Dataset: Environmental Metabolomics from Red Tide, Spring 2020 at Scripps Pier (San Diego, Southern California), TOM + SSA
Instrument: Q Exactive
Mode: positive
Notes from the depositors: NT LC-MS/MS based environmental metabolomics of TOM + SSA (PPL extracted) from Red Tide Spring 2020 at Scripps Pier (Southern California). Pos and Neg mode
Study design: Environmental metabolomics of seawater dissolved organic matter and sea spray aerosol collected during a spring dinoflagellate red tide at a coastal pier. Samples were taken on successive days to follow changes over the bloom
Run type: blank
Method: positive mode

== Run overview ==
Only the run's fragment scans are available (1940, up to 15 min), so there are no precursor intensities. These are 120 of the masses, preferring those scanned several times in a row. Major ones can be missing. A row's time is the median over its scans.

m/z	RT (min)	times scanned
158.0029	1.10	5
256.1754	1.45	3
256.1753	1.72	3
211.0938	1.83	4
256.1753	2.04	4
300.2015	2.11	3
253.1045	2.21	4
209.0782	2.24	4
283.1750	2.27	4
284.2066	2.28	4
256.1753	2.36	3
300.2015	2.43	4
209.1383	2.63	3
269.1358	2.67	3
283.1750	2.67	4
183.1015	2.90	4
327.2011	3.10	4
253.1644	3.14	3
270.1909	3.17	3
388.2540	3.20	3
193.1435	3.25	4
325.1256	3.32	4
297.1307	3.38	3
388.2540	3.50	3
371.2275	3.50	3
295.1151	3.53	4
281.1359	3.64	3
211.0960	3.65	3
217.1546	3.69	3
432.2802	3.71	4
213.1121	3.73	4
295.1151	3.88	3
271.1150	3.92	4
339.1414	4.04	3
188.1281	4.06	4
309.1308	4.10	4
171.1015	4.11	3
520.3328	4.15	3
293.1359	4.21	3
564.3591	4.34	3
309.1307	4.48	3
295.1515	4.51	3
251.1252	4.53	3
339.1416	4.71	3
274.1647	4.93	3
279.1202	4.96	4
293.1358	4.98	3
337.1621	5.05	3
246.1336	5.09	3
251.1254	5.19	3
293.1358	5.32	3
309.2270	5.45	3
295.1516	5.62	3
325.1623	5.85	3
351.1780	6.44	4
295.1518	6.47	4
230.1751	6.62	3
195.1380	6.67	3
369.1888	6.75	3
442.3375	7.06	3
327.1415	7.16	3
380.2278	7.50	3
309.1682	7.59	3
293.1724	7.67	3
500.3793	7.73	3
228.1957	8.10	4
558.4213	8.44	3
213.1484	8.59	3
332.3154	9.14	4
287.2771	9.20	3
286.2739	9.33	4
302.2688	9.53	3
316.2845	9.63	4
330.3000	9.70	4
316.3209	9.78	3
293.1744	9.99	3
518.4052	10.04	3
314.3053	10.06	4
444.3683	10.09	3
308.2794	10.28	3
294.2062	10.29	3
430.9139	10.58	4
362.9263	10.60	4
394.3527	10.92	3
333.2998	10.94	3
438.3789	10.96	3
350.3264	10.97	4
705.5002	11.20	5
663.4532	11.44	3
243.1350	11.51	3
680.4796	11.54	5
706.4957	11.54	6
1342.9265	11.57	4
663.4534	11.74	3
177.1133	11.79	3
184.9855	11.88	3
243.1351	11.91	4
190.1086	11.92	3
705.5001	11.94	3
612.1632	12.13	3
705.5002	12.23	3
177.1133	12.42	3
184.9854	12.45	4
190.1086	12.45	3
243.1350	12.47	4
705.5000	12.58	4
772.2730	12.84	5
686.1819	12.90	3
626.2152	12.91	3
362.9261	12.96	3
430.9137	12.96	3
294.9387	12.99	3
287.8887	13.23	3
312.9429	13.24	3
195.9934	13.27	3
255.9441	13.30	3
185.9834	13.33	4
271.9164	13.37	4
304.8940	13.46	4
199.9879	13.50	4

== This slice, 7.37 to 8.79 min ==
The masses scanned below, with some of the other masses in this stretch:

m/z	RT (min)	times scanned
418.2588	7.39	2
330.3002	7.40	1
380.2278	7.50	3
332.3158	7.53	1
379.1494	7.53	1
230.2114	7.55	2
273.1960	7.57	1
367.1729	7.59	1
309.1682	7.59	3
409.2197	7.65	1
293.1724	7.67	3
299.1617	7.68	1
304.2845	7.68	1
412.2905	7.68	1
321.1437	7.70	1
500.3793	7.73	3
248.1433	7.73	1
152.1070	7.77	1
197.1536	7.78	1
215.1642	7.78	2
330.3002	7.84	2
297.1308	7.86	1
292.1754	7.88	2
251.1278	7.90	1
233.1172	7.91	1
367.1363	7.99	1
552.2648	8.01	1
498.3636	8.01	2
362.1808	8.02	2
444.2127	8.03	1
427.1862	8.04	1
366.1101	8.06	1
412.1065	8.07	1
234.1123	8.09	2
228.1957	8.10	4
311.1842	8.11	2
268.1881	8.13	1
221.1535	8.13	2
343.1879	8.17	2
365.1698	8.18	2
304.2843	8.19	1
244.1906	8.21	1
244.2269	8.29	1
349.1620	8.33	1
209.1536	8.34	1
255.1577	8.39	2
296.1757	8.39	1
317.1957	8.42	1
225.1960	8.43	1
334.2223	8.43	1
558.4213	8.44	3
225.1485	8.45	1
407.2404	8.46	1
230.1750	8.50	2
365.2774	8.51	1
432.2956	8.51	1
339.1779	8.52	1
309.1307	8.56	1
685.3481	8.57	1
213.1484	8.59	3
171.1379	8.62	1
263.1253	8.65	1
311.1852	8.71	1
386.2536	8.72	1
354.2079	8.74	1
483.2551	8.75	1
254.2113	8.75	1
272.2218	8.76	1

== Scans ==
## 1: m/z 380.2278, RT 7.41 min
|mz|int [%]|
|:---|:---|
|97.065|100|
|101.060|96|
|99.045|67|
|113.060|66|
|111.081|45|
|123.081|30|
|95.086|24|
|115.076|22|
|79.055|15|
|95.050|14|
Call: C17H34NO8+; most likely C17H30O8 as [M+NH4]+. No structure assigned.
Assigned peaks: 123.081 C8H11O+; 115.076 C6H11O2+; 113.060 C6H9O2+; 111.081 C7H11O+; 101.060 C5H9O2+; 99.045 C5H7O2+; 97.065 C6H9O+; 95.086 C7H11+; 95.050 C6H7O+; 79.055 C6H7+

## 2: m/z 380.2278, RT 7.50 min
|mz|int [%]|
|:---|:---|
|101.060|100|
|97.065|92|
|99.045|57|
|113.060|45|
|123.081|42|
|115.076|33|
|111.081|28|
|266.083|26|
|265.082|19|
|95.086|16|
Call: C17H34NO8+; most likely C17H30O8 as [M+NH4]+. No structure assigned.
Assigned peaks: 123.081 C8H11O+; 115.076 C6H11O2+; 113.060 C6H9O2+; 111.081 C7H11O+; 101.060 C5H9O2+; 99.045 C5H7O2+; 97.065 C6H9O+; 95.086 C7H11+

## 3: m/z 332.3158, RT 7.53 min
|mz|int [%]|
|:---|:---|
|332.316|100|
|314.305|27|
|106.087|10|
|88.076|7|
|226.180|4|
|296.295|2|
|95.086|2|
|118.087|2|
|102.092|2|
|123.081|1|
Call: C19H42NO3+; most likely C19H41NO3 as [M+H]+. No structure assigned.

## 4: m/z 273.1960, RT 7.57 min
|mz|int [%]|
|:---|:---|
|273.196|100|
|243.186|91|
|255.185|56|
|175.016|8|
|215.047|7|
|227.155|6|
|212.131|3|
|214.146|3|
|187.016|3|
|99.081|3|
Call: C17H25N2O+; most likely C17H24N2O as [M+H]+. No structure assigned.
Assigned peaks: 273.196 precursor; 255.185 C17H23N2+; 243.186 C16H23N2+; 227.155 C15H19N2+

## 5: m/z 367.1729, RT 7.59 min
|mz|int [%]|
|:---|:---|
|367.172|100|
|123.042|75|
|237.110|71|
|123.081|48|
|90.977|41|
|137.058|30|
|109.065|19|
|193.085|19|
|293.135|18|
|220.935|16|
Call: Low-mass fragments fit 123.081 C8H11O+, 109.065 C7H9O+. No formula scored well. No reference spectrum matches.

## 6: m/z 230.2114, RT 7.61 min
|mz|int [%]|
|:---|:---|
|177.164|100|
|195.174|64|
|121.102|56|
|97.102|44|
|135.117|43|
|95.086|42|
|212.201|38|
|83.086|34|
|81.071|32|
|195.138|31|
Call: C13H28NO2+; most likely C13H27NO2 as [M+H]+. No structure assigned. Class: Fatty Acyls.
Assigned peaks: 212.201 C13H26NO+; 195.174 C13H23O+; 177.164 C13H21+; 135.117 C10H15+; 121.102 C9H13+; 97.102 C7H13+; 95.086 C7H11+; 83.086 C6H11+; 81.071 C6H9+
Candidates for C13H27NO2 [M+H]+, with the chance of each: NC(=O)CCCCCCCCCCCCO (in silico) (0.07); 13-amino-tridecanoic acid, NCCCCCCCCCCCCC(=O)O (0.05); 12-aminotridecanoic acid, CC(N)CCCCCCCCCCC(=O)O (0.05); not listed (0.83)

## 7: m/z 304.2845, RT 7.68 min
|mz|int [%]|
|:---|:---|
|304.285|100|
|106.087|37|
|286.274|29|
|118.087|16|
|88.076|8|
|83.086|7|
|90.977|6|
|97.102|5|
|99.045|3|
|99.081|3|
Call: The ion is C17H38NO3+.
Assigned peaks: 304.285 precursor; 286.274 C17H36NO2+; 118.087 C5H12NO2+; 106.087 C4H12NO2+; 99.081 C6H11O+; 99.045 C5H7O2+; 97.102 C7H13+; 88.076 C4H10NO+; 83.086 C6H11+
Candidates for C17H37NO3 [M+H]+, with the chance of each: CCCCCCCCCCC(O)CCN(CCO)CCO (in silico) (0.06); CCCCCCCCCCCC(O)CN(CCO)CCO (in silico) (0.06); not listed (0.88)

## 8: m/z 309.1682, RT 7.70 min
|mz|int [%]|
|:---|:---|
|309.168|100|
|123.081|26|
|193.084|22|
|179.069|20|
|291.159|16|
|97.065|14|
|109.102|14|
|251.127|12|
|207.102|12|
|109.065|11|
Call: Losses from the precursor: H2O to 291.159. Low-mass fragments fit 123.081 C8H11O+, 109.102 C8H13+, 109.065 C7H9O+, 97.065 C6H9O+. No formula scored well. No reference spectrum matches.

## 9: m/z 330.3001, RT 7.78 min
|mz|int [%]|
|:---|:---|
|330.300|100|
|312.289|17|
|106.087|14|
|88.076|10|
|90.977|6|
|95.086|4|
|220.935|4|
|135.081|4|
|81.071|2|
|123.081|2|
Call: The ion is C19H40NO3+.
Assigned peaks: 330.300 precursor; 135.081 C9H11O+; 123.081 C8H11O+; 95.086 C7H11+; 81.071 C6H9+

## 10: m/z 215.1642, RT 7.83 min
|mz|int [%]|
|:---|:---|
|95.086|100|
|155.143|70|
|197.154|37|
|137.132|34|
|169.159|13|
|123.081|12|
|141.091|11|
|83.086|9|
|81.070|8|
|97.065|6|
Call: C12H23O3+; most likely C12H22O3 as [M+H]+. No structure assigned.
Assigned peaks: 197.154 C12H21O2+; 169.159 C11H21O+; 155.143 C10H19O+; 141.091 C8H13O2+; 137.132 C10H17+; 97.065 C6H9O+; 95.086 C7H11+; 83.086 C6H11+; 81.070 C6H9+

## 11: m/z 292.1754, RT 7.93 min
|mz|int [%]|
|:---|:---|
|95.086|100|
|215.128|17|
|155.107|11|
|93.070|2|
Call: The ion is C13H26NO6+. Class: Carboxylic acids and derivatives.
Assigned peaks: 215.128 C11H19O4+; 155.107 C9H15O2+; 95.086 C7H11+

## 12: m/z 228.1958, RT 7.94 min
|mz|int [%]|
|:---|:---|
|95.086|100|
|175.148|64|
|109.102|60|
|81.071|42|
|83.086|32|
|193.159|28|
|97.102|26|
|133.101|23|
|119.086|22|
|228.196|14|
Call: The ion is C13H26NO2+. Class: Fatty Acyls.
Assigned peaks: 228.196 precursor; 193.159 C13H21O+; 175.148 C13H19+; 133.101 C10H13+; 119.086 C9H11+; 109.102 C8H13+; 97.102 C7H13+; 95.086 C7H11+; 83.086 C6H11+; 81.071 C6H9+

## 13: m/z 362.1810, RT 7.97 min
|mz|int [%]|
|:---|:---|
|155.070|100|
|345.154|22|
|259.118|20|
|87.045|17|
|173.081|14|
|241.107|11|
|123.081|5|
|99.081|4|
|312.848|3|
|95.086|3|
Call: C16H28NO8+; most likely C16H24O8 as [M+NH4]+. No structure assigned.
Assigned peaks: 259.118 C12H19O6+; 241.107 C12H17O5+; 173.081 C8H13O4+; 155.070 C8H11O3+; 123.081 C8H11O+; 99.081 C6H11O+; 87.045 C4H7O2+
Candidates for C16H24O8 [M+NH4]+, with the chance of each: CC1CC(=O)OC(C)CC(=O)OC(C)CC(=O)OC(C)CC(=O)O1 (0.46); not listed (0.54)

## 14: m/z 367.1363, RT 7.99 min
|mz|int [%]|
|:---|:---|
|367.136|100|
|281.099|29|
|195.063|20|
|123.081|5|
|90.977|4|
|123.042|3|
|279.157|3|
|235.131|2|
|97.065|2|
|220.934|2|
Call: Appears at about the same time as scan 13, and the two masses fit one molecule, C16H24O8, as [M+NH4]+ there and [M+Na]+ here. The ion is then C16H24NaO8+.

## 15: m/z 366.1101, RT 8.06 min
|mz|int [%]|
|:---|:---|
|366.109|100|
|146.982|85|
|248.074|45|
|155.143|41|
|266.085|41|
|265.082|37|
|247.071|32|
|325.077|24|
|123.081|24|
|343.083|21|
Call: Ion formula probably C19H21KNO4+. Another ion of the same compound would help confirm this.

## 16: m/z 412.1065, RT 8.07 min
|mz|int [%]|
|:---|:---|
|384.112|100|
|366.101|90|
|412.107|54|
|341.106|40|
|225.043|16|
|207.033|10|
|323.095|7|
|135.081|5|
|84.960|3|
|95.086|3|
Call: Losses from the precursor: CO to 384.112, CH2O2 to 366.101. Tentative formulas, best first: C18H22NO8S+, score 0.86. Assuming C18H22NO8S+: peaks explained: 384.112 C17H22NO7S+, 366.101 C17H20NO6S+, 341.106 C16H21O6S+, 323.095 C16H19O5S+, 225.043 C7H13O6S+, 207.033 C7H11O5S+, 135.081 C9H11O+. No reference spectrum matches.

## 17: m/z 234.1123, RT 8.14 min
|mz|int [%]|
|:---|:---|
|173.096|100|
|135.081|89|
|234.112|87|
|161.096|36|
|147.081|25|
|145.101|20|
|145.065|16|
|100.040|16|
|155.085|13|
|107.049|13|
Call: Level 3: related to the [M+H]+ ion of Metaxalone, Cc1cc(C)cc(OCC2CNC(=O)O2)c1, with +C (+12.0000 Da). Formula C13H15NO3, [M+H]+. The link is tentative.
Assigned peaks: 234.112 precursor; 173.096 C12H13O+; 161.096 C11H13O+; 155.085 C12H11+; 147.081 C10H11O+; 145.101 C11H13+; 145.065 C10H9O+; 135.081 C9H11O+; 107.049 C7H7O+; 100.040 C4H6NO2+

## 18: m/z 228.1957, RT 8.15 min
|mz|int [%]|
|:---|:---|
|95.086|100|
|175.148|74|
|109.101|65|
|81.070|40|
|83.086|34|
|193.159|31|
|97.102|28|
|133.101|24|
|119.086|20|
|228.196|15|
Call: The ion is C13H26NO2+. Class: Fatty Acyls.
Assigned peaks: 228.196 precursor; 193.159 C13H21O+; 175.148 C13H19+; 133.101 C10H13+; 119.086 C9H11+; 109.101 C8H13+; 97.102 C7H13+; 95.086 C7H11+; 83.086 C6H11+; 81.070 C6H9+

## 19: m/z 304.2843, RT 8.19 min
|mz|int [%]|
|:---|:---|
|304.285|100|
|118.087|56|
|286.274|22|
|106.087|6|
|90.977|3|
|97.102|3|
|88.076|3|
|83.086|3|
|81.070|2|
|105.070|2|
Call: The ion is C17H38NO3+.
Assigned peaks: 304.285 precursor; 286.274 C17H36NO2+; 118.087 C5H12NO2+; 106.087 C4H12NO2+; 97.102 C7H13+; 88.076 C4H10NO+; 83.086 C6H11+
Candidates for C17H37NO3 [M+H]+, with the chance of each: CCCCCCCCCCC(O)CCN(CCO)CCO (in silico) (0.06); CCCCCCCCCCCC(O)CN(CCO)CCO (in silico) (0.06); not listed (0.88)

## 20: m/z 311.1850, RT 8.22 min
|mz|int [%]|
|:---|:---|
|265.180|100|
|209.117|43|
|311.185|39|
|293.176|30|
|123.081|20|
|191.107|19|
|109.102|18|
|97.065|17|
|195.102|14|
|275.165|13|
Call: The ion is C17H27O5+.
Assigned peaks: 311.185 precursor; 293.176 C17H25O4+; 275.165 C17H23O3+; 265.180 C16H25O3+; 209.117 C12H17O3+; 195.102 C11H15O3+; 191.107 C12H15O2+; 123.081 C8H11O+; 109.102 C8H13+; 97.065 C6H9O+

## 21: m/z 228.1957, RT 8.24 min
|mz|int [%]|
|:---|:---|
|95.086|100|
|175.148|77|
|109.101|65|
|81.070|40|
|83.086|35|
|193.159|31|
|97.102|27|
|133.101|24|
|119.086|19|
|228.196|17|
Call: The ion is C13H26NO2+. Class: Fatty Acyls.
Assigned peaks: 228.196 precursor; 193.159 C13H21O+; 175.148 C13H19+; 133.101 C10H13+; 119.086 C9H11+; 109.101 C8H13+; 97.102 C7H13+; 95.086 C7H11+; 83.086 C6H11+; 81.070 C6H9+

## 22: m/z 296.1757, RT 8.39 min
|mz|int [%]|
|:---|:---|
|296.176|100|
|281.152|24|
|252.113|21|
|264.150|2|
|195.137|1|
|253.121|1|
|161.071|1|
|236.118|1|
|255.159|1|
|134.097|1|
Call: C18H22N3O+; most likely C18H21N3O as [M+H]+. No structure assigned. Class: Pyrroles.
Assigned peaks: 296.176 precursor; 281.152 C17H19N3O+•; 264.150 C17H18N3+; 252.113 C15H14N3O+
Candidates for C18H21N3O [M+H]+, with the chance of each: CCc1c(C)[nH]c(C=C2N=C(c3ccc[nH]3)C=C2OC)c1C (0.12); CCCCc1ccc(C=C2N=C(c3ccc[nH]3)C=C2OC)[nH]1 (0.05); CCc1ccc(C=C2N=C(c3ccc(CC)[nH]3)C=C2OC)[nH]1 (0.04); not listed (0.79)

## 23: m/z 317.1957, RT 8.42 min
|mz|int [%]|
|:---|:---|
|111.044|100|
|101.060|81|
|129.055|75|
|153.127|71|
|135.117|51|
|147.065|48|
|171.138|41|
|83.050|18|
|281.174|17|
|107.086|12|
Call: The ion is C16H29O6+.
Assigned peaks: 171.138 C10H19O2+; 153.127 C10H17O+; 147.065 C6H11O4+; 135.117 C10H15+; 129.055 C6H9O3+; 111.044 C6H7O2+; 107.086 C8H11+; 101.060 C5H9O2+; 83.050 C5H7O+

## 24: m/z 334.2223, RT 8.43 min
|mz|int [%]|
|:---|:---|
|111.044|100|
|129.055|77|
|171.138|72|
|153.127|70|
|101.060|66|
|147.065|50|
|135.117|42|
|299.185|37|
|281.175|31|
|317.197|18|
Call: C16H32NO6+; most likely C16H28O6 as [M+NH4]+. No structure assigned.
Assigned peaks: 317.197 C16H29O6+; 299.185 C16H27O5+; 281.175 C16H25O4+; 171.138 C10H19O2+; 153.127 C10H17O+; 147.065 C6H11O4+; 135.117 C10H15+; 129.055 C6H9O3+; 111.044 C6H7O2+; 101.060 C5H9O2+
Candidates for C16H28O6 [M+NH4]+, with the chance of each: O=C(O)CCCCCCCCCOC(=O)CCCCC(=O)O (in silico) (0.17); not listed (0.83)

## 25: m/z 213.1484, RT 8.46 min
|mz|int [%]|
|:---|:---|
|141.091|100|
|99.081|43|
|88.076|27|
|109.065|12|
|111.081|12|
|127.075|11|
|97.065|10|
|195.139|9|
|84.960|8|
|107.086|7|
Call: The ion is C12H21O3+.
Assigned peaks: 195.139 C12H19O2+; 141.091 C8H13O2+; 127.075 C7H11O2+; 111.081 C7H11O+; 109.065 C7H9O+; 107.086 C8H11+; 99.081 C6H11O+; 97.065 C6H9O+

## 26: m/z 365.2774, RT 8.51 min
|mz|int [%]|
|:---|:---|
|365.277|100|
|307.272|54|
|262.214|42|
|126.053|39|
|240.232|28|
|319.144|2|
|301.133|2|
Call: [M+Na]+ of C19H38N2O3: Lauramidopropyl betaine, CCCCCCCCCCCC(=O)NCCC[N+](C)(C)CC(=O)[O-], or an isomer much like it. Class: Carboxylic acids and derivatives.
Assigned peaks: 365.277 precursor; 307.272 C17H36N2NaO+; 262.214 C15H29NNaO+; 240.232 C15H30NO+; 126.053 C4H9NNaO2+

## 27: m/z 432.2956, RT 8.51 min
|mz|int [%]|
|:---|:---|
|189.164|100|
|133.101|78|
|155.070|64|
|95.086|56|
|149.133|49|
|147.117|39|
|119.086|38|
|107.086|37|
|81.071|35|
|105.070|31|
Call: C22H42NO7+; most likely C22H38O7 as [M+NH4]+. No structure assigned.
Assigned peaks: 189.164 C14H21+; 155.070 C8H11O3+; 149.133 C11H17+; 147.117 C11H15+; 133.101 C10H13+; 119.086 C9H11+; 107.086 C8H11+; 105.070 C8H9+; 95.086 C7H11+; 81.071 C6H9+

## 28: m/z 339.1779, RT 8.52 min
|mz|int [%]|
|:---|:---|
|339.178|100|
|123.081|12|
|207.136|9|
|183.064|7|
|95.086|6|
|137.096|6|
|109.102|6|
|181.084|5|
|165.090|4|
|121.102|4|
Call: Ion formula probably C16H28NaO6+.
Assigned peaks: 339.178 precursor; 207.136 C11H20NaO2+; 183.064 C7H12NaO4+; 181.084 C8H14NaO3+; 137.096 C9H13O+; 123.081 C8H11O+; 121.102 C9H13+; 109.102 C8H13+; 95.086 C7H11+

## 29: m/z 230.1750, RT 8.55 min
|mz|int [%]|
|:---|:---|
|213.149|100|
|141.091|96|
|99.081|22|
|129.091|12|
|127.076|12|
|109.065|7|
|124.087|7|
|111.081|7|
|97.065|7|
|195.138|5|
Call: C12H24NO3+; most likely C12H20O3 as [M+NH4]+. No structure assigned.
Assigned peaks: 213.149 C12H21O3+; 195.138 C12H19O2+; 141.091 C8H13O2+; 129.091 C7H13O2+; 127.076 C7H11O2+; 111.081 C7H11O+; 109.065 C7H9O+; 99.081 C6H11O+; 97.065 C6H9O+

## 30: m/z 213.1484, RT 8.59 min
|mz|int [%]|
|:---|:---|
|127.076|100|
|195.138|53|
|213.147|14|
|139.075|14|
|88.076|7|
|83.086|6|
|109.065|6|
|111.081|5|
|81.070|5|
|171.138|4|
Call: The ion is C12H21O3+.
Assigned peaks: 213.147 precursor; 195.138 C12H19O2+; 171.138 C10H19O2+; 139.075 C8H11O2+; 127.076 C7H11O2+; 111.081 C7H11O+; 109.065 C7H9O+; 83.086 C6H11+; 81.070 C6H9+

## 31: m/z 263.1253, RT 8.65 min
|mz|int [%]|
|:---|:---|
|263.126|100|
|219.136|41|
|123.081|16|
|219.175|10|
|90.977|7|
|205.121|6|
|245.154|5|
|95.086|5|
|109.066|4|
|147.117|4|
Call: C13H20NaO4+; most likely C13H20O4 as [M+Na]+. No structure assigned.
Assigned peaks: 263.126 precursor; 219.136 C12H20NaO2+; 205.121 C11H18NaO2+; 147.117 C11H15+; 123.081 C8H11O+; 109.066 C7H9O+; 95.086 C7H11+

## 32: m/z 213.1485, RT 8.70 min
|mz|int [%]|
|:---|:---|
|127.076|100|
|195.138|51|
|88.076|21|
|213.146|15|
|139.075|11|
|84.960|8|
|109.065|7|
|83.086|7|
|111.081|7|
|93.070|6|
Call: The ion is C12H21O3+.
Assigned peaks: 195.138 C12H19O2+; 139.075 C8H11O2+; 127.076 C7H11O2+; 111.081 C7H11O+; 109.065 C7H9O+; 93.070 C7H9+; 83.086 C6H11+

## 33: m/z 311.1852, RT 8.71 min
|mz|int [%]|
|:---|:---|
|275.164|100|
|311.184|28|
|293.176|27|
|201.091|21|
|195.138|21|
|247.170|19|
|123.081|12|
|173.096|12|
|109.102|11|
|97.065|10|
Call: The ion is C17H27O5+.
Assigned peaks: 311.184 precursor; 293.176 C17H25O4+; 275.164 C17H23O3+; 247.170 C16H23O2+; 195.138 C12H19O2+; 123.081 C8H11O+; 109.102 C8H13+; 97.065 C6H9O+

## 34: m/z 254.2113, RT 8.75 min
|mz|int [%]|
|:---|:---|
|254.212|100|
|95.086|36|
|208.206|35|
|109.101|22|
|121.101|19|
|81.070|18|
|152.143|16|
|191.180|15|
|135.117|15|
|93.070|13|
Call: The ion is C15H28NO2+.
Assigned peaks: 254.212 precursor; 208.206 C14H26N+; 191.180 C14H23+; 152.143 C10H18N+; 135.117 C10H15+; 121.101 C9H13+; 109.101 C8H13+; 95.086 C7H11+; 93.070 C7H9+; 81.070 C6H9+

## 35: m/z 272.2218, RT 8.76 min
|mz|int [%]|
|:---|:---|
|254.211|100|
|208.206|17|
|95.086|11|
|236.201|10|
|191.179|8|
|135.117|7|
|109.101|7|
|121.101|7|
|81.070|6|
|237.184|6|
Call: C15H30NO3+; most likely C15H29NO3 as [M+H]+. No structure assigned.
Assigned peaks: 254.211 C15H28NO2+; 208.206 C14H26N+; 191.179 C14H23+; 135.117 C10H15+; 121.101 C9H13+; 109.101 C8H13+; 95.086 C7H11+; 81.070 C6H9+
Candidates for C15H29NO3 [M+H]+, with the chance of each: 15-amino-15-oxopentadecanoic acid, NC(=O)CCCCCCCCCCCCCC(=O)O (in silico) (0.16); not listed (0.84)

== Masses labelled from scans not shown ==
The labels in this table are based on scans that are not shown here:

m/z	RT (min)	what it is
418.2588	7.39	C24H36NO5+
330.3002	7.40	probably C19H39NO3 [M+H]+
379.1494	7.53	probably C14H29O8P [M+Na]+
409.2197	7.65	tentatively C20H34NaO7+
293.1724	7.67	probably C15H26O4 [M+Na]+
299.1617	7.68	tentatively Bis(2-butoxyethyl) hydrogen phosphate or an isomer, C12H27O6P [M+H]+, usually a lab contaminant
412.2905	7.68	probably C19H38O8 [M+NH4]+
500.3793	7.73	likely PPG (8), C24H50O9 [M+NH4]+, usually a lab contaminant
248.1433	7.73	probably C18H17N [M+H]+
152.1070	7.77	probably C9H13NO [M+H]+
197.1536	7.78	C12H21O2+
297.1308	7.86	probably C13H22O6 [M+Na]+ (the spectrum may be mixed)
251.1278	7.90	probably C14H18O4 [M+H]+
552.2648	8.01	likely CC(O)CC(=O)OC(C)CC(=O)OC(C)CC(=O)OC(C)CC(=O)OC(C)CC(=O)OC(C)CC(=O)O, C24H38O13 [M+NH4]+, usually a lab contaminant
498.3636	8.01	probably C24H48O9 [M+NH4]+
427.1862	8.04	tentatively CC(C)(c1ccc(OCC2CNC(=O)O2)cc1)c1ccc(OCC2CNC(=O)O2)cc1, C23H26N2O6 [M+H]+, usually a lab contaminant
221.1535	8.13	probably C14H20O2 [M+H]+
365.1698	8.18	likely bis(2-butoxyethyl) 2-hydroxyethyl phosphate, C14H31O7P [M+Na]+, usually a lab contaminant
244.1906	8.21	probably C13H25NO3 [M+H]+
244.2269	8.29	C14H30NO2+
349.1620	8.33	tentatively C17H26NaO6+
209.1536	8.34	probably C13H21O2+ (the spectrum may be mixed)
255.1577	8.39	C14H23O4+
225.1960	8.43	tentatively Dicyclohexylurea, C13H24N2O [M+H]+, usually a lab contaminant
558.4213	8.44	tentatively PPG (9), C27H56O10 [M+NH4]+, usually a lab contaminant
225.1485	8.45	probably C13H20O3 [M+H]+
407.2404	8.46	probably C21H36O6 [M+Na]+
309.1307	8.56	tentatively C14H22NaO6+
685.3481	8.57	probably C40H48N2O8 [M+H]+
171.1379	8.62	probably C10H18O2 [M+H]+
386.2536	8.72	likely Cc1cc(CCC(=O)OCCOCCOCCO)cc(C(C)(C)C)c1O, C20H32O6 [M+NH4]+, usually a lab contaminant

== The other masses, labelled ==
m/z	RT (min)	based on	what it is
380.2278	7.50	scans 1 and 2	probably C17H30O8 [M+NH4]+
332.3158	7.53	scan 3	probably C19H41NO3 [M+H]+
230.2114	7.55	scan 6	probably C13H27NO2 [M+H]+
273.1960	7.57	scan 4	probably C17H24N2O [M+H]+
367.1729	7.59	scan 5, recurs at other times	unlabelled (perhaps background, or a peak's tail)
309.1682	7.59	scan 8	unlabelled
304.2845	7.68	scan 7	C17H38NO3+
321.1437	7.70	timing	probably [M+Na]+ of the molecule that gives 299.1617 (tentatively Bis(2-butoxyethyl) hydrogen phosphate or an isomer), usually a lab contaminant
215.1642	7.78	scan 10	probably C12H22O3 [M+H]+
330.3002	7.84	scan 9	C19H40NO3+
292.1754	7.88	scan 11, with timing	probably [M+NH4]+ of the molecule that gives 297.1308 (C13H22O6)
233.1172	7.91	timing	probably [M+H-H2O]+ of the molecule that gives 251.1278 (C14H18O4)
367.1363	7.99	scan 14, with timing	probably [M+Na]+ of the molecule that gives 362.1808 (C16H24O8)
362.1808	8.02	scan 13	probably C16H24O8 [M+NH4]+
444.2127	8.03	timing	probably [M+NH4]+ of the molecule that gives 427.1862 (C23H26N2O6), usually a lab contaminant
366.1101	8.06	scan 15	tentatively C19H21KNO4+
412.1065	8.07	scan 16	unlabelled
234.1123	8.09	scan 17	probably C13H15NO3 [M+H]+
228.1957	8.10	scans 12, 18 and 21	C13H26NO2+
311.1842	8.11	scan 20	C17H27O5+
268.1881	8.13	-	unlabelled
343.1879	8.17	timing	probably [M+H]+ of the molecule that gives 365.1698 (likely bis(2-butoxyethyl) 2-hydroxyethyl phosphate), usually a lab contaminant
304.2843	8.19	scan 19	C17H38NO3+
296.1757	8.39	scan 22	probably C18H21N3O [M+H]+
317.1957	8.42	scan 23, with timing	probably [M+H]+ of the molecule that gives 334.2223 (C16H28O6)
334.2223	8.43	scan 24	probably C16H28O6 [M+NH4]+
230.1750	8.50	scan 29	probably C12H20O3 [M+NH4]+
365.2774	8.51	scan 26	Lauramidopropyl betaine or an isomer, C19H38N2O3 [M+Na]+, usually a lab contaminant
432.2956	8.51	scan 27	probably C22H38O7 [M+NH4]+
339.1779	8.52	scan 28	tentatively C16H28NaO6+
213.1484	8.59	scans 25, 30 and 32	C12H21O3+
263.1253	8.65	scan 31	probably C13H20O4 [M+Na]+
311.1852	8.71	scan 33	C17H27O5+
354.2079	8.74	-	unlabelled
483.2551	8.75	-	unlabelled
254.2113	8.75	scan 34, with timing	probably [M+H-H2O]+ of the molecule that gives 272.2218 (C15H29NO3)
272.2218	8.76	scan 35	probably C15H29NO3 [M+H]+

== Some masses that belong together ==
- At 7.68 min, 2 masses probably come from one molecule, tentatively Bis(2-butoxyethyl) hydrogen phosphate or an isomer (C12H27O6P), usually a lab contaminant: 299.1617 [M+H]+ and 321.1437 [M+Na]+.
- At 7.86 min, 2 masses probably come from one molecule, C13H22O6: 297.1308 [M+Na]+ and 292.1754 [M+NH4]+.
- At 7.90 min, 2 masses probably come from one molecule, C14H18O4: 251.1278 [M+H]+ and 233.1172 [M+H-H2O]+.
- At 8.02 min, 2 masses probably come from one molecule, C16H24O8: 362.1808 [M+NH4]+ and 367.1363 [M+Na]+.
- At 8.04 min, 2 masses probably come from one molecule, tentatively CC(C)(c1ccc(OCC2CNC(=O)O2)cc1)c1ccc(OCC2CNC(=O)O2)cc1 (C23H26N2O6), usually a lab contaminant: 427.1862 [M+H]+ and 444.2127 [M+NH4]+.
- At 8.18 min, 2 masses probably come from one molecule, likely bis(2-butoxyethyl) 2-hydroxyethyl phosphate (C14H31O7P), usually a lab contaminant: 365.1698 [M+Na]+ and 343.1879 [M+H]+.
- At 8.43 min, 2 masses probably come from one molecule, C16H28O6: 334.2223 [M+NH4]+ and 317.1957 [M+H]+.
- At 8.76 min, 2 masses probably come from one molecule, C15H29NO3: 272.2218 [M+H]+ and 254.2113 [M+H-H2O]+.